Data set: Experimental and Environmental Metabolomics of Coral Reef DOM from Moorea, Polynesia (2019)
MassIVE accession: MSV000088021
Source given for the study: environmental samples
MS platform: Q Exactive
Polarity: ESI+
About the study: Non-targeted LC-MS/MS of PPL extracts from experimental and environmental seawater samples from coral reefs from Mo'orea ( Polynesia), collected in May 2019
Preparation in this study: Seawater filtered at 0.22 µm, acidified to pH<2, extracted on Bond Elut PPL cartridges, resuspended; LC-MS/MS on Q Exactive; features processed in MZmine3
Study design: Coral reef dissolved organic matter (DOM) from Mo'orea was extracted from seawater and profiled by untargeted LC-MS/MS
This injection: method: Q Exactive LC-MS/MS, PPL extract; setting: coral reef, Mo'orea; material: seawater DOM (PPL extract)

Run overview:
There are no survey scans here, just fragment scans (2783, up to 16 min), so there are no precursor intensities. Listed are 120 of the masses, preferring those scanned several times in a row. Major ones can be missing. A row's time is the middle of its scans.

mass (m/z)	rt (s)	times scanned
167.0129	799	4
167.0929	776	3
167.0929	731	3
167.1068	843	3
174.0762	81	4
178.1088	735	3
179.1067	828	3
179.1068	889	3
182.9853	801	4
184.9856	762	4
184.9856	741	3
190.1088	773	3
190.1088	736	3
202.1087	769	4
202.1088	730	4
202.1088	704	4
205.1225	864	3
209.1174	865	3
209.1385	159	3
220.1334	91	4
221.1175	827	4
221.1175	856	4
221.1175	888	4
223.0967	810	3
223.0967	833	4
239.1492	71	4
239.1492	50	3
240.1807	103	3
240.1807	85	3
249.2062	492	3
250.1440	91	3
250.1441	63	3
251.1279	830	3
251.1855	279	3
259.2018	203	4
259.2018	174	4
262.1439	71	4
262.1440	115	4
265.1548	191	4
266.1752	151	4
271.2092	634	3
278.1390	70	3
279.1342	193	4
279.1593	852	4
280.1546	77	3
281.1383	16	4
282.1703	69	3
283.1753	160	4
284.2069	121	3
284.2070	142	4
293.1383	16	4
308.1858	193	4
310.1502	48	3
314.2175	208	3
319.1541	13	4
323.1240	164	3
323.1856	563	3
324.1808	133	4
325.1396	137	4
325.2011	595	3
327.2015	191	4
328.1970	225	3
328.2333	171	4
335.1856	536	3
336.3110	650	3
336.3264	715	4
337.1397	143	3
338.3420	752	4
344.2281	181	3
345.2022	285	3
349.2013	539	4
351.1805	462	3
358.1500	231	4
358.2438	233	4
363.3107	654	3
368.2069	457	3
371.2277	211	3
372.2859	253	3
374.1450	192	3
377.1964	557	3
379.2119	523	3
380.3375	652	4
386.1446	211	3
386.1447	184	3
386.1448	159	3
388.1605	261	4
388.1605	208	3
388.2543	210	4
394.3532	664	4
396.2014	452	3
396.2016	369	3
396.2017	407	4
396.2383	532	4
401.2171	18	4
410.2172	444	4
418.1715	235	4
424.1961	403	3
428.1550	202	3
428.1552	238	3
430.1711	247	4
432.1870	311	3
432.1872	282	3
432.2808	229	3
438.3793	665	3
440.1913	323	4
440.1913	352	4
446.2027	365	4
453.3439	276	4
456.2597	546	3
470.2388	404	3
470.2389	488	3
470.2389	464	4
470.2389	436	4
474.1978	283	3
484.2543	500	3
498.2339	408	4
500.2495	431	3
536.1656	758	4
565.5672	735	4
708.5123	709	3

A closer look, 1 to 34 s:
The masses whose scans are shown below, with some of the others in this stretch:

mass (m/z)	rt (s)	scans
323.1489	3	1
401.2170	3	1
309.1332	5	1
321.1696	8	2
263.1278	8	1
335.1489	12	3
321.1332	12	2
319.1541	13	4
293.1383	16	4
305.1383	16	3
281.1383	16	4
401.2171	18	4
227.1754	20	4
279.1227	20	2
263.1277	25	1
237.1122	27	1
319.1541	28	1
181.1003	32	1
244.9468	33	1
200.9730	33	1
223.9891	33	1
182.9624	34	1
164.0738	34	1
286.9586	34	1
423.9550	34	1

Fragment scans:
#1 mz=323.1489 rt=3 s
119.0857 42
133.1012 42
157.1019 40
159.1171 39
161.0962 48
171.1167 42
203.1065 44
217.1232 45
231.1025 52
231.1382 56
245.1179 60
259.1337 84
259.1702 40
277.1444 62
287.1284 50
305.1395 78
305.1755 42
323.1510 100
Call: Likely formula C17H22O6 ([M+H]+, ion C17H23O6+).
Fragment ions: 119.0857 = C9H11+ | 133.1012 = C10H13+ | 157.1019 = C12H13+ | 159.1171 = C12H15+ | 161.0962 = C11H13O+ | 171.1167 = C13H15+ | 203.1065 = C13H15O2+ | 217.1232 = C14H17O2+ | 231.1025 = C14H15O3+ loss of C3H8O3 | 231.1382 = C15H19O2+ loss of C2H4O4 | 245.1179 = C15H17O3+ loss of C2H6O3 | 259.1337 = C16H19O3+ loss of CH2O2 + H2O | 277.1444 = C16H21O4+ loss of CH2O2 | 287.1284 = C17H19O4+ loss of 2 H2O | 305.1395 = C17H21O5+ loss of H2O | 323.1510 = C17H23O6+ (precursor)

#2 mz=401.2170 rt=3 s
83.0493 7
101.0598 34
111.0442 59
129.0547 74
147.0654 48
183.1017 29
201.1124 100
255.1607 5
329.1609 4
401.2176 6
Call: The ion is C20H33O8+. Likely class: Carboxylic acids and derivatives.
Fragment ions: 83.0493 = C5H7O+ | 101.0598 = C5H9O2+ | 111.0442 = C6H7O2+ | 129.0547 = C6H9O3+ | 147.0654 = C6H11O4+ | 183.1017 = C10H15O3+ | 201.1124 = C10H17O4+ | 329.1609 = C16H25O7+ loss of C4H8O | 401.2176 = C20H33O8+ (precursor)

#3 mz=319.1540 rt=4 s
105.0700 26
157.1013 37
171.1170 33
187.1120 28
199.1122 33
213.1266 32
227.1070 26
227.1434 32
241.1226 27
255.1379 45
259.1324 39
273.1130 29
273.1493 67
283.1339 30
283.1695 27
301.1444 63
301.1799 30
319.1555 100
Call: Likely formula C18H22O5 ([M+H]+, ion C18H23O5+).
Fragment ions: 105.0700 = C8H9+ | 157.1013 = C12H13+ | 171.1170 = C13H15+ | 187.1120 = C13H15O+ | 199.1122 = C14H15O+ | 227.1070 = C15H15O2+ loss of C3H8O3 | 227.1434 = C16H19O+ loss of C2H4O4 | 241.1226 = C16H17O2+ loss of C2H6O3 | 255.1379 = C17H19O2+ loss of CH2O2 + H2O | 259.1324 = C16H19O3+ loss of C2H4O2 | 273.1130 = C16H17O4+ loss of C2H6O | 273.1493 = C17H21O3+ loss of CH2O2 | 283.1339 = C18H19O3+ loss of 2 H2O | 301.1444 = C18H21O4+ loss of H2O | 319.1555 = C18H23O5+ (precursor)

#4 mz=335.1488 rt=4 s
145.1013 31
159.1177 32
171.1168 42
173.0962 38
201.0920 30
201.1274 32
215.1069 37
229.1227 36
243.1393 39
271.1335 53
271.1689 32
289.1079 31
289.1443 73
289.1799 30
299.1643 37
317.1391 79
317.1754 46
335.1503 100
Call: Likely formula C18H22O6 ([M+H]+, ion C18H23O6+).
Fragment ions: 145.1013 = C11H13+ | 159.1177 = C12H15+ | 171.1168 = C13H15+ | 173.0962 = C12H13O+ | 201.0920 = C13H13O2+ | 201.1274 = C14H17O+ | 215.1069 = C14H15O2+ | 229.1227 = C15H17O2+ | 271.1335 = C17H19O3+ loss of CH2O2 + H2O | 289.1079 = C16H17O5+ loss of C2H6O | 289.1443 = C17H21O4+ loss of CH2O2 | 317.1391 = C18H21O5+ loss of H2O | 335.1503 = C18H23O6+ (precursor)

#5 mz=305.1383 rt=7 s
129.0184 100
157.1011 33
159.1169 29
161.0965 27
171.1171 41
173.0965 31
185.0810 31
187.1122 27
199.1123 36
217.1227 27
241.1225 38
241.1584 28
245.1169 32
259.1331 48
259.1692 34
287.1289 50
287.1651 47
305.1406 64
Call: The ion is C17H21O5+.
Fragment ions: 129.0184 = C5H5O4+ | 157.1011 = C12H13+ | 159.1169 = C12H15+ | 161.0965 = C11H13O+ | 171.1171 = C13H15+ | 173.0965 = C12H13O+ | 185.0810 = C9H13O4+ | 187.1122 = C13H15O+ | 199.1123 = C14H15O+ | 217.1227 = C14H17O2+ loss of C3H4O3 | 241.1225 = C16H17O2+ loss of CH2O2 + H2O | 245.1169 = C15H17O3+ loss of C2H4O2 | 259.1331 = C16H19O3+ loss of CH2O2 | 287.1289 = C17H19O4+ loss of H2O | 305.1406 = C17H21O5+ (precursor)

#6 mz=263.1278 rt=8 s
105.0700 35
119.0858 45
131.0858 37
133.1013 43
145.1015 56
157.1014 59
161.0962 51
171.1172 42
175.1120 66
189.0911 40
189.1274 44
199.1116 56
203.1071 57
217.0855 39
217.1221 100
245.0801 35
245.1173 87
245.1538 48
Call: C15H18O4, [M+H]+: 9-(hydroxymethyl)-3,6-dimethyl-3,3a,4,5,9a,9b-hexahydroazuleno[4,5-b]furan-2,7-dione or an isomer (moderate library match). CC1=C2C(=O)C=C(CO)C2C2OC(=O)C(C)C2CC1 Ambiguous: CC1C(=O)OC2C3=C(CO)C(=O)C=CC3(C)CCC12 fits too.
Fragment ions: 105.0700 = C8H9+ | 119.0858 = C9H11+ | 131.0858 = C10H11+ | 133.1013 = C10H13+ | 145.1015 = C11H13+ | 157.1014 = C12H13+ | 161.0962 = C11H13O+ | 171.1172 = C13H15+ loss of C2H4O4 | 175.1120 = C12H15O+ loss of C3H4O3 | 189.0911 = C12H13O2+ loss of C3H6O2 | 189.1274 = C13H17O+ loss of C2H2O3 | 199.1116 = C14H15O+ loss of CH2O2 + H2O | 203.1071 = C13H15O2+ loss of C2H4O2 | 217.1221 = C14H17O2+ loss of CH2O2 | 245.1173 = C15H17O3+ loss of H2O

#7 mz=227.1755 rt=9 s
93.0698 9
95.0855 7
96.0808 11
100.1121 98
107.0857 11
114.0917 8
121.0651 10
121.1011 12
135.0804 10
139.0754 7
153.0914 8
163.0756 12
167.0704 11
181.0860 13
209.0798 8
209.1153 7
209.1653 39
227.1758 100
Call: Best ion formula, uncertain: C12H23N2O2+.
Fragment ions: 93.0698 = C7H9+ | 95.0855 = C7H11+ | 96.0808 = C6H10N+ | 100.1121 = C6H14N+ | 107.0857 = C8H11+ | 114.0917 = C6H12NO+ | 121.0651 = C8H9O+ | 121.1011 = C9H13+ | 135.0804 = C9H11O+ | 139.0754 = C8H11O2+ loss of C4H12N2 | 153.0914 = C9H13O2+ loss of C3H10N2 | 209.1653 = C12H21N2O+ loss of H2O | 227.1758 = C12H23N2O2+ (precursor)

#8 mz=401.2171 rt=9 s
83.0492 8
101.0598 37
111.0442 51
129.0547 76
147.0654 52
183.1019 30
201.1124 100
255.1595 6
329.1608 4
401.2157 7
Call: The ion is C20H33O8+. Likely class: Carboxylic acids and derivatives.
Fragment ions: 83.0492 = C5H7O+ | 101.0598 = C5H9O2+ | 111.0442 = C6H7O2+ | 129.0547 = C6H9O3+ | 147.0654 = C6H11O4+ | 183.1019 = C10H15O3+ | 201.1124 = C10H17O4+ | 255.1595 = C14H23O4+ | 329.1608 = C16H25O7+ loss of C4H8O | 401.2157 = C20H33O8+ (precursor)

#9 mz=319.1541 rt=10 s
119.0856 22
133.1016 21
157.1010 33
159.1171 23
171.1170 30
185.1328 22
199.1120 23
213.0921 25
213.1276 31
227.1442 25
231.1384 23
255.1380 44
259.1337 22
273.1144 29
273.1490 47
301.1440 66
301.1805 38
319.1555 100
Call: The ion is C18H23O5+.
Fragment ions: 119.0856 = C9H11+ | 133.1016 = C10H13+ | 157.1010 = C12H13+ | 159.1171 = C12H15+ | 171.1170 = C13H15+ | 185.1328 = C14H17+ | 199.1120 = C14H15O+ | 213.0921 = C14H13O2+ | 213.1276 = C15H17O+ | 227.1442 = C16H19O+ loss of C2H4O4 | 231.1384 = C15H19O2+ loss of C3H4O3 | 255.1380 = C17H19O2+ loss of CH2O2 + H2O | 259.1337 = C16H19O3+ loss of C2H4O2 | 273.1490 = C17H21O3+ loss of CH2O2 | 301.1440 = C18H21O4+ loss of H2O | 319.1555 = C18H23O5+ (precursor)

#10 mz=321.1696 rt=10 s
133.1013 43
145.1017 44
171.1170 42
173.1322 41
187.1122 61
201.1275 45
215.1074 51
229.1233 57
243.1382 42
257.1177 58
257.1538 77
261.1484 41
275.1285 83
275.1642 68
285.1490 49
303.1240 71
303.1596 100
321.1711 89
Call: Likely formula C18H24O5 ([M+H]+, ion C18H25O5+).
Fragment ions: 133.1013 = C10H13+ | 145.1017 = C11H13+ | 171.1170 = C13H15+ | 173.1322 = C13H17+ | 187.1122 = C13H15O+ | 201.1275 = C14H17O+ | 215.1074 = C14H15O2+ | 229.1233 = C15H17O2+ loss of C3H8O3 | 243.1382 = C16H19O2+ loss of C2H6O3 | 257.1177 = C16H17O3+ | 257.1538 = C17H21O2+ loss of CH2O2 + H2O | 261.1484 = C16H21O3+ loss of C2H4O2 | 275.1285 = C16H19O4+ loss of C2H6O | 275.1642 = C17H23O3+ loss of CH2O2 | 285.1490 = C18H21O3+ loss of 2 H2O | 303.1596 = C18H23O4+ loss of H2O | 321.1711 = C18H25O5+ (precursor)

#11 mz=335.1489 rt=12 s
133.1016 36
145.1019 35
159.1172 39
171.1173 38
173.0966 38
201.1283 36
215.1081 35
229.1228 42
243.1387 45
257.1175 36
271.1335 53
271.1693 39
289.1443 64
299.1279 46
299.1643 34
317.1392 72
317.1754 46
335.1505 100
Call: Likely formula C18H22O6 ([M+H]+, ion C18H23O6+).
Fragment ions: 133.1016 = C10H13+ | 145.1019 = C11H13+ | 159.1172 = C12H15+ | 171.1173 = C13H15+ | 173.0966 = C12H13O+ | 201.1283 = C14H17O+ | 229.1228 = C15H17O2+ | 243.1387 = C16H19O2+ loss of C2H4O4 | 257.1175 = C16H17O3+ loss of C2H6O3 | 271.1335 = C17H19O3+ loss of CH2O2 + H2O | 289.1443 = C17H21O4+ loss of CH2O2 | 299.1279 = C18H19O4+ loss of 2 H2O | 317.1392 = C18H21O5+ loss of H2O | 335.1505 = C18H23O6+ (precursor)

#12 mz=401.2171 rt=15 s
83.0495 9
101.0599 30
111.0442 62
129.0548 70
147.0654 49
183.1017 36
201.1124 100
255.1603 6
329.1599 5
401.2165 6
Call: The ion is C20H33O8+.
Fragment ions: 83.0495 = C5H7O+ | 101.0599 = C5H9O2+ | 111.0442 = C6H7O2+ | 129.0548 = C6H9O3+ | 147.0654 = C6H11O4+ | 183.1017 = C10H15O3+ | 201.1124 = C10H17O4+ | 255.1603 = C14H23O4+ | 329.1599 = C16H25O7+ loss of C4H8O | 401.2165 = C20H33O8+ (precursor)

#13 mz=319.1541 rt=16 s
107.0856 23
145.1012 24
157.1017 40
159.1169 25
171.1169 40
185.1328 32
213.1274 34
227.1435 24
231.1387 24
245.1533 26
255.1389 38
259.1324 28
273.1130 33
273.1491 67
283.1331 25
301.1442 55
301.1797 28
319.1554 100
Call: The ion is C18H23O5+.
Fragment ions: 107.0856 = C8H11+ | 145.1012 = C11H13+ | 157.1017 = C12H13+ | 159.1169 = C12H15+ | 171.1169 = C13H15+ | 185.1328 = C14H17+ | 213.1274 = C15H17O+ | 227.1435 = C16H19O+ loss of C2H4O4 | 231.1387 = C15H19O2+ loss of C3H4O3 | 245.1533 = C16H21O2+ loss of C2H2O3 | 255.1389 = C17H19O2+ loss of CH2O2 + H2O | 259.1324 = C16H19O3+ loss of C2H4O2 | 273.1130 = C16H17O4+ loss of C2H6O | 273.1491 = C17H21O3+ loss of CH2O2 | 283.1331 = C18H19O3+ loss of 2 H2O | 301.1442 = C18H21O4+ loss of H2O | 319.1554 = C18H23O5+ (precursor)

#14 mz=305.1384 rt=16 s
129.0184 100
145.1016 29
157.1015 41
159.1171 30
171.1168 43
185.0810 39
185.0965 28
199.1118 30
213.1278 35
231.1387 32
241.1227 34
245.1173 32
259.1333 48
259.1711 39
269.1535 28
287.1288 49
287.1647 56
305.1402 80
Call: The ion is C17H21O5+.
Fragment ions: 129.0184 = C5H5O4+ | 145.1016 = C11H13+ | 157.1015 = C12H13+ | 159.1171 = C12H15+ | 171.1168 = C13H15+ | 185.0810 = C9H13O4+ | 185.0965 = C13H13O+ | 199.1118 = C14H15O+ | 213.1278 = C15H17O+ loss of C2H4O4 | 231.1387 = C15H19O2+ loss of C2H2O3 | 241.1227 = C16H17O2+ loss of CH2O2 + H2O | 245.1173 = C15H17O3+ loss of C2H4O2 | 259.1333 = C16H19O3+ loss of CH2O2 | 287.1288 = C17H19O4+ loss of H2O | 305.1402 = C17H21O5+ (precursor)

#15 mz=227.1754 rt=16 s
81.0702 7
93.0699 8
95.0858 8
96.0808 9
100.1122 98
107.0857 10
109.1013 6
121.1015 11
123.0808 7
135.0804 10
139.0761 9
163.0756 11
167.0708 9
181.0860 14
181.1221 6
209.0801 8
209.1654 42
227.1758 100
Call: Best ion formula, uncertain: C12H23N2O2+.
Fragment ions: 81.0702 = C6H9+ | 93.0699 = C7H9+ | 95.0858 = C7H11+ | 96.0808 = C6H10N+ | 100.1122 = C6H14N+ | 107.0857 = C8H11+ | 109.1013 = C8H13+ | 121.1015 = C9H13+ | 123.0808 = C8H11O+ | 135.0804 = C9H11O+ | 139.0761 = C8H11O2+ loss of C4H12N2 | 181.1221 = C11H17O2+ loss of CH6N2 | 209.1654 = C12H21N2O+ loss of H2O | 227.1758 = C12H23N2O2+ (precursor)

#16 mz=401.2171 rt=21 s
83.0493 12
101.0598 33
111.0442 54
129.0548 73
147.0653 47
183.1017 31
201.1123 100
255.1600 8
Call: The ion is C20H33O8+. Likely class: Carboxylic acids and derivatives.
Fragment ions: 83.0493 = C5H7O+ | 101.0598 = C5H9O2+ | 111.0442 = C6H7O2+ | 129.0548 = C6H9O3+ | 147.0653 = C6H11O4+ | 183.1017 = C10H15O3+ | 201.1123 = C10H17O4+ | 255.1600 = C14H23O4+

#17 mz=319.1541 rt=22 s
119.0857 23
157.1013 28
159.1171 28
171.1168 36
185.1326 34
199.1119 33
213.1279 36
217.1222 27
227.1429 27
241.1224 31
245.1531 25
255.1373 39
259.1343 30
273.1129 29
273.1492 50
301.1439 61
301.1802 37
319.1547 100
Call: The ion is C18H23O5+.
Fragment ions: 119.0857 = C9H11+ | 157.1013 = C12H13+ | 159.1171 = C12H15+ | 171.1168 = C13H15+ | 185.1326 = C14H17+ | 199.1119 = C14H15O+ | 213.1279 = C15H17O+ | 217.1222 = C14H17O2+ | 227.1429 = C16H19O+ loss of C2H4O4 | 241.1224 = C16H17O2+ loss of C2H6O3 | 245.1531 = C16H21O2+ loss of C2H2O3 | 255.1373 = C17H19O2+ loss of CH2O2 + H2O | 273.1129 = C16H17O4+ loss of C2H6O | 273.1492 = C17H21O3+ loss of CH2O2 | 301.1439 = C18H21O4+ loss of H2O | 319.1547 = C18H23O5+ (precursor)

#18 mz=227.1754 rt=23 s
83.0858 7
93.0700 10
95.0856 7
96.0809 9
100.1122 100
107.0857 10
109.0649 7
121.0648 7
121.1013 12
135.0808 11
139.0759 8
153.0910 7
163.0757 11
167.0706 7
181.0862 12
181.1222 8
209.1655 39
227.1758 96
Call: Best ion formula, uncertain: C12H23N2O2+.
Fragment ions: 83.0858 = C6H11+ | 93.0700 = C7H9+ | 95.0856 = C7H11+ | 96.0809 = C6H10N+ | 100.1122 = C6H14N+ | 107.0857 = C8H11+ | 109.0649 = C7H9O+ | 121.0648 = C8H9O+ | 121.1013 = C9H13+ | 135.0808 = C9H11O+ | 139.0759 = C8H11O2+ loss of C4H12N2 | 153.0910 = C9H13O2+ loss of C3H10N2 | 181.1222 = C11H17O2+ loss of CH6N2 | 209.1655 = C12H21N2O+ loss of H2O | 227.1758 = C12H23N2O2+ (precursor)

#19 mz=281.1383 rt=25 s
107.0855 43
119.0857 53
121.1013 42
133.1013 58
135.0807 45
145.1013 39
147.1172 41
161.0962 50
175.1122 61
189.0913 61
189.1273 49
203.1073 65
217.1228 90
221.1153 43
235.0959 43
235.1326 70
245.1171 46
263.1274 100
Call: [M+H]+ of C15H20O5; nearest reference CC1C(=O)OC2C1CCC1(C)C(=O)C(=O)C(O)C(C)C21, or a close isomer.
Fragment ions: 107.0855 = C8H11+ | 119.0857 = C9H11+ | 121.1013 = C9H13+ | 133.1013 = C10H13+ | 135.0807 = C9H11O+ | 145.1013 = C11H13+ | 147.1172 = C11H15+ | 161.0962 = C11H13O+ | 175.1122 = C12H15O+ | 189.0913 = C12H13O2+ loss of C3H8O3 | 189.1273 = C13H17O+ loss of C2H4O4 | 217.1228 = C14H17O2+ loss of CH2O2 + H2O | 235.1326 = C14H19O3+ loss of CH2O2 | 245.1171 = C15H17O3+ loss of 2 H2O | 263.1274 = C15H19O4+ loss of H2O

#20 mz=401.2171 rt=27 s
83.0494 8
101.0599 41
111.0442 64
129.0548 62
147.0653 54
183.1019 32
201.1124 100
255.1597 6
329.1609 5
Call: The ion is C20H33O8+.
Fragment ions: 83.0494 = C5H7O+ | 101.0599 = C5H9O2+ | 111.0442 = C6H7O2+ | 129.0548 = C6H9O3+ | 147.0653 = C6H11O4+ | 183.1019 = C10H15O3+ | 201.1124 = C10H17O4+ | 255.1597 = C14H23O4+ | 329.1609 = C16H25O7+ loss of C4H8O

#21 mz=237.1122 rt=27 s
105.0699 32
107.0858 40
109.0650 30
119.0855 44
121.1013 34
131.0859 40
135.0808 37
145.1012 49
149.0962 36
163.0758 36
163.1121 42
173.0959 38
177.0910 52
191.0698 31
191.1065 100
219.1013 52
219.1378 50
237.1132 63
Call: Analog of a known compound (CC(C(=O)O)=C1CCC2(C)CCC(=O)C(C)C2C1=O); mass difference -28.0313, -C2H4. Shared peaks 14, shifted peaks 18. Ion C13H17O4+, neutral C13H16O4. The link is tentative.
Fragment ions: 105.0699 = C8H9+ | 107.0858 = C8H11+ | 109.0650 = C7H9O+ | 119.0855 = C9H11+ | 121.1013 = C9H13+ | 131.0859 = C10H11+ | 135.0808 = C9H11O+ | 145.1012 = C11H13+ loss of C2H4O4 | 149.0962 = C10H13O+ loss of C3H4O3 | 163.0758 = C10H11O2+ loss of C3H6O2 | 163.1121 = C11H15O+ loss of C2H2O3 | 173.0959 = C12H13O+ loss of CH2O2 + H2O | 177.0910 = C11H13O2+ loss of C2H4O2 | 191.1065 = C12H15O2+ loss of CH2O2 | 219.1013 = C13H15O3+ loss of H2O | 237.1132 = C13H17O4+ (precursor)

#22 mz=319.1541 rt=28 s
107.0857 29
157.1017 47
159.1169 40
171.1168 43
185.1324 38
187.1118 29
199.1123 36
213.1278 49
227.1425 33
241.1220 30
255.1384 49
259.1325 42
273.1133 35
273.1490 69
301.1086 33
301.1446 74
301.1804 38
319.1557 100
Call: The ion is C18H23O5+.
Fragment ions: 107.0857 = C8H11+ | 157.1017 = C12H13+ | 159.1169 = C12H15+ | 171.1168 = C13H15+ | 185.1324 = C14H17+ | 187.1118 = C13H15O+ | 199.1123 = C14H15O+ | 213.1278 = C15H17O+ | 227.1425 = C16H19O+ loss of C2H4O4 | 241.1220 = C16H17O2+ loss of C2H6O3 | 255.1384 = C17H19O2+ loss of CH2O2 + H2O | 259.1325 = C16H19O3+ loss of C2H4O2 | 273.1133 = C16H17O4+ loss of C2H6O | 273.1490 = C17H21O3+ loss of CH2O2 | 301.1446 = C18H21O4+ loss of H2O | 319.1557 = C18H23O5+ (precursor)

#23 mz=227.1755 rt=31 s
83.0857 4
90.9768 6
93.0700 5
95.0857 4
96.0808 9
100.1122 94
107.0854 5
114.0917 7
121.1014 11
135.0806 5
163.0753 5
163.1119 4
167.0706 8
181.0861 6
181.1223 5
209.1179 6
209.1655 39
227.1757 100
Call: The ion is C12H23N2O2+.
Fragment ions: 83.0857 = C6H11+ | 93.0700 = C7H9+ | 95.0857 = C7H11+ | 96.0808 = C6H10N+ | 100.1122 = C6H14N+ | 107.0854 = C8H11+ | 114.0917 = C6H12NO+ | 121.1014 = C9H13+ | 135.0806 = C9H11O+ | 163.1119 = C11H15O+ | 181.1223 = C11H17O2+ loss of CH6N2 | 209.1655 = C12H21N2O+ loss of H2O | 227.1757 = C12H23N2O2+ (precursor)

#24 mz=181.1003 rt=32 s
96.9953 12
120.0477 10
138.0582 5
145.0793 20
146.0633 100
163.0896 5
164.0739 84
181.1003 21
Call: Likely formula C6H16N2O2S ([M+H]+, ion C6H17N2O2S+).
Fragment ions: 120.0477 = C4H10NOS+ loss of C2H7NO | 138.0582 = C4H12NO2S+ loss of C2H5N | 145.0793 = C6H13N2S+ loss of 2 H2O | 146.0633 = C6H12NOS+ loss of H2O + NH3 | 163.0896 = C6H15N2OS+ loss of H2O | 164.0739 = C6H14NO2S+ loss of NH3 | 181.1003 = C6H17N2O2S+ (precursor)

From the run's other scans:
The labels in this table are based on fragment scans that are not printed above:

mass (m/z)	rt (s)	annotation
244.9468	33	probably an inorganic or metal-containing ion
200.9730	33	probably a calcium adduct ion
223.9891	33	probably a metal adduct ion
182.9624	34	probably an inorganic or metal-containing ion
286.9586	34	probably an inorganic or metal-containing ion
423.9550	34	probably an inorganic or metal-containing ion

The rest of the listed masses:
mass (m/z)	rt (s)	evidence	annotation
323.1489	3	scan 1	probably C17H22O6 [M+H]+
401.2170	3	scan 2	C20H33O8+
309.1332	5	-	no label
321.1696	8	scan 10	probably C18H24O5 [M+H]+
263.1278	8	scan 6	tentatively 9-(hydroxymethyl)-3,6-dimethyl-3,3a,4,5,9a,9b-hexahydroazuleno[4,5-b]furan-2,7-dione or an isomer, C15H18O4 [M+H]+
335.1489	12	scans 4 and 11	probably C18H22O6 [M+H]+
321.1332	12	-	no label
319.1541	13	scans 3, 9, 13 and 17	probably C18H22O5 [M+H]+
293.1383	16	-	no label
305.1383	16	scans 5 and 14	C17H21O5+
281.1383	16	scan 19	tentatively CC1C(=O)OC2C1CCC1(C)C(=O)C(=O)C(O)C(C)C21 or an isomer, C15H20O5 [M+H]+
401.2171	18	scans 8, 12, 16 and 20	C20H33O8+
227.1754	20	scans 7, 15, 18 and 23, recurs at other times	tentatively C12H23N2O2+ (perhaps background, or a peak's tail)
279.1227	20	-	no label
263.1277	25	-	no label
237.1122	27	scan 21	C13H17O4+
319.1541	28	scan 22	C18H23O5+
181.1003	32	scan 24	probably C6H16N2O2S [M+H]+
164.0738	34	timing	probably [M+H-NH3]+ of the molecule that gives 181.1003 (C6H16N2O2S)

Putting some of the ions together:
- At 32 s, 2 masses probably come from one molecule, C6H16N2O2S: 181.1003 [M+H]+ and 164.0738 [M+H-NH3]+.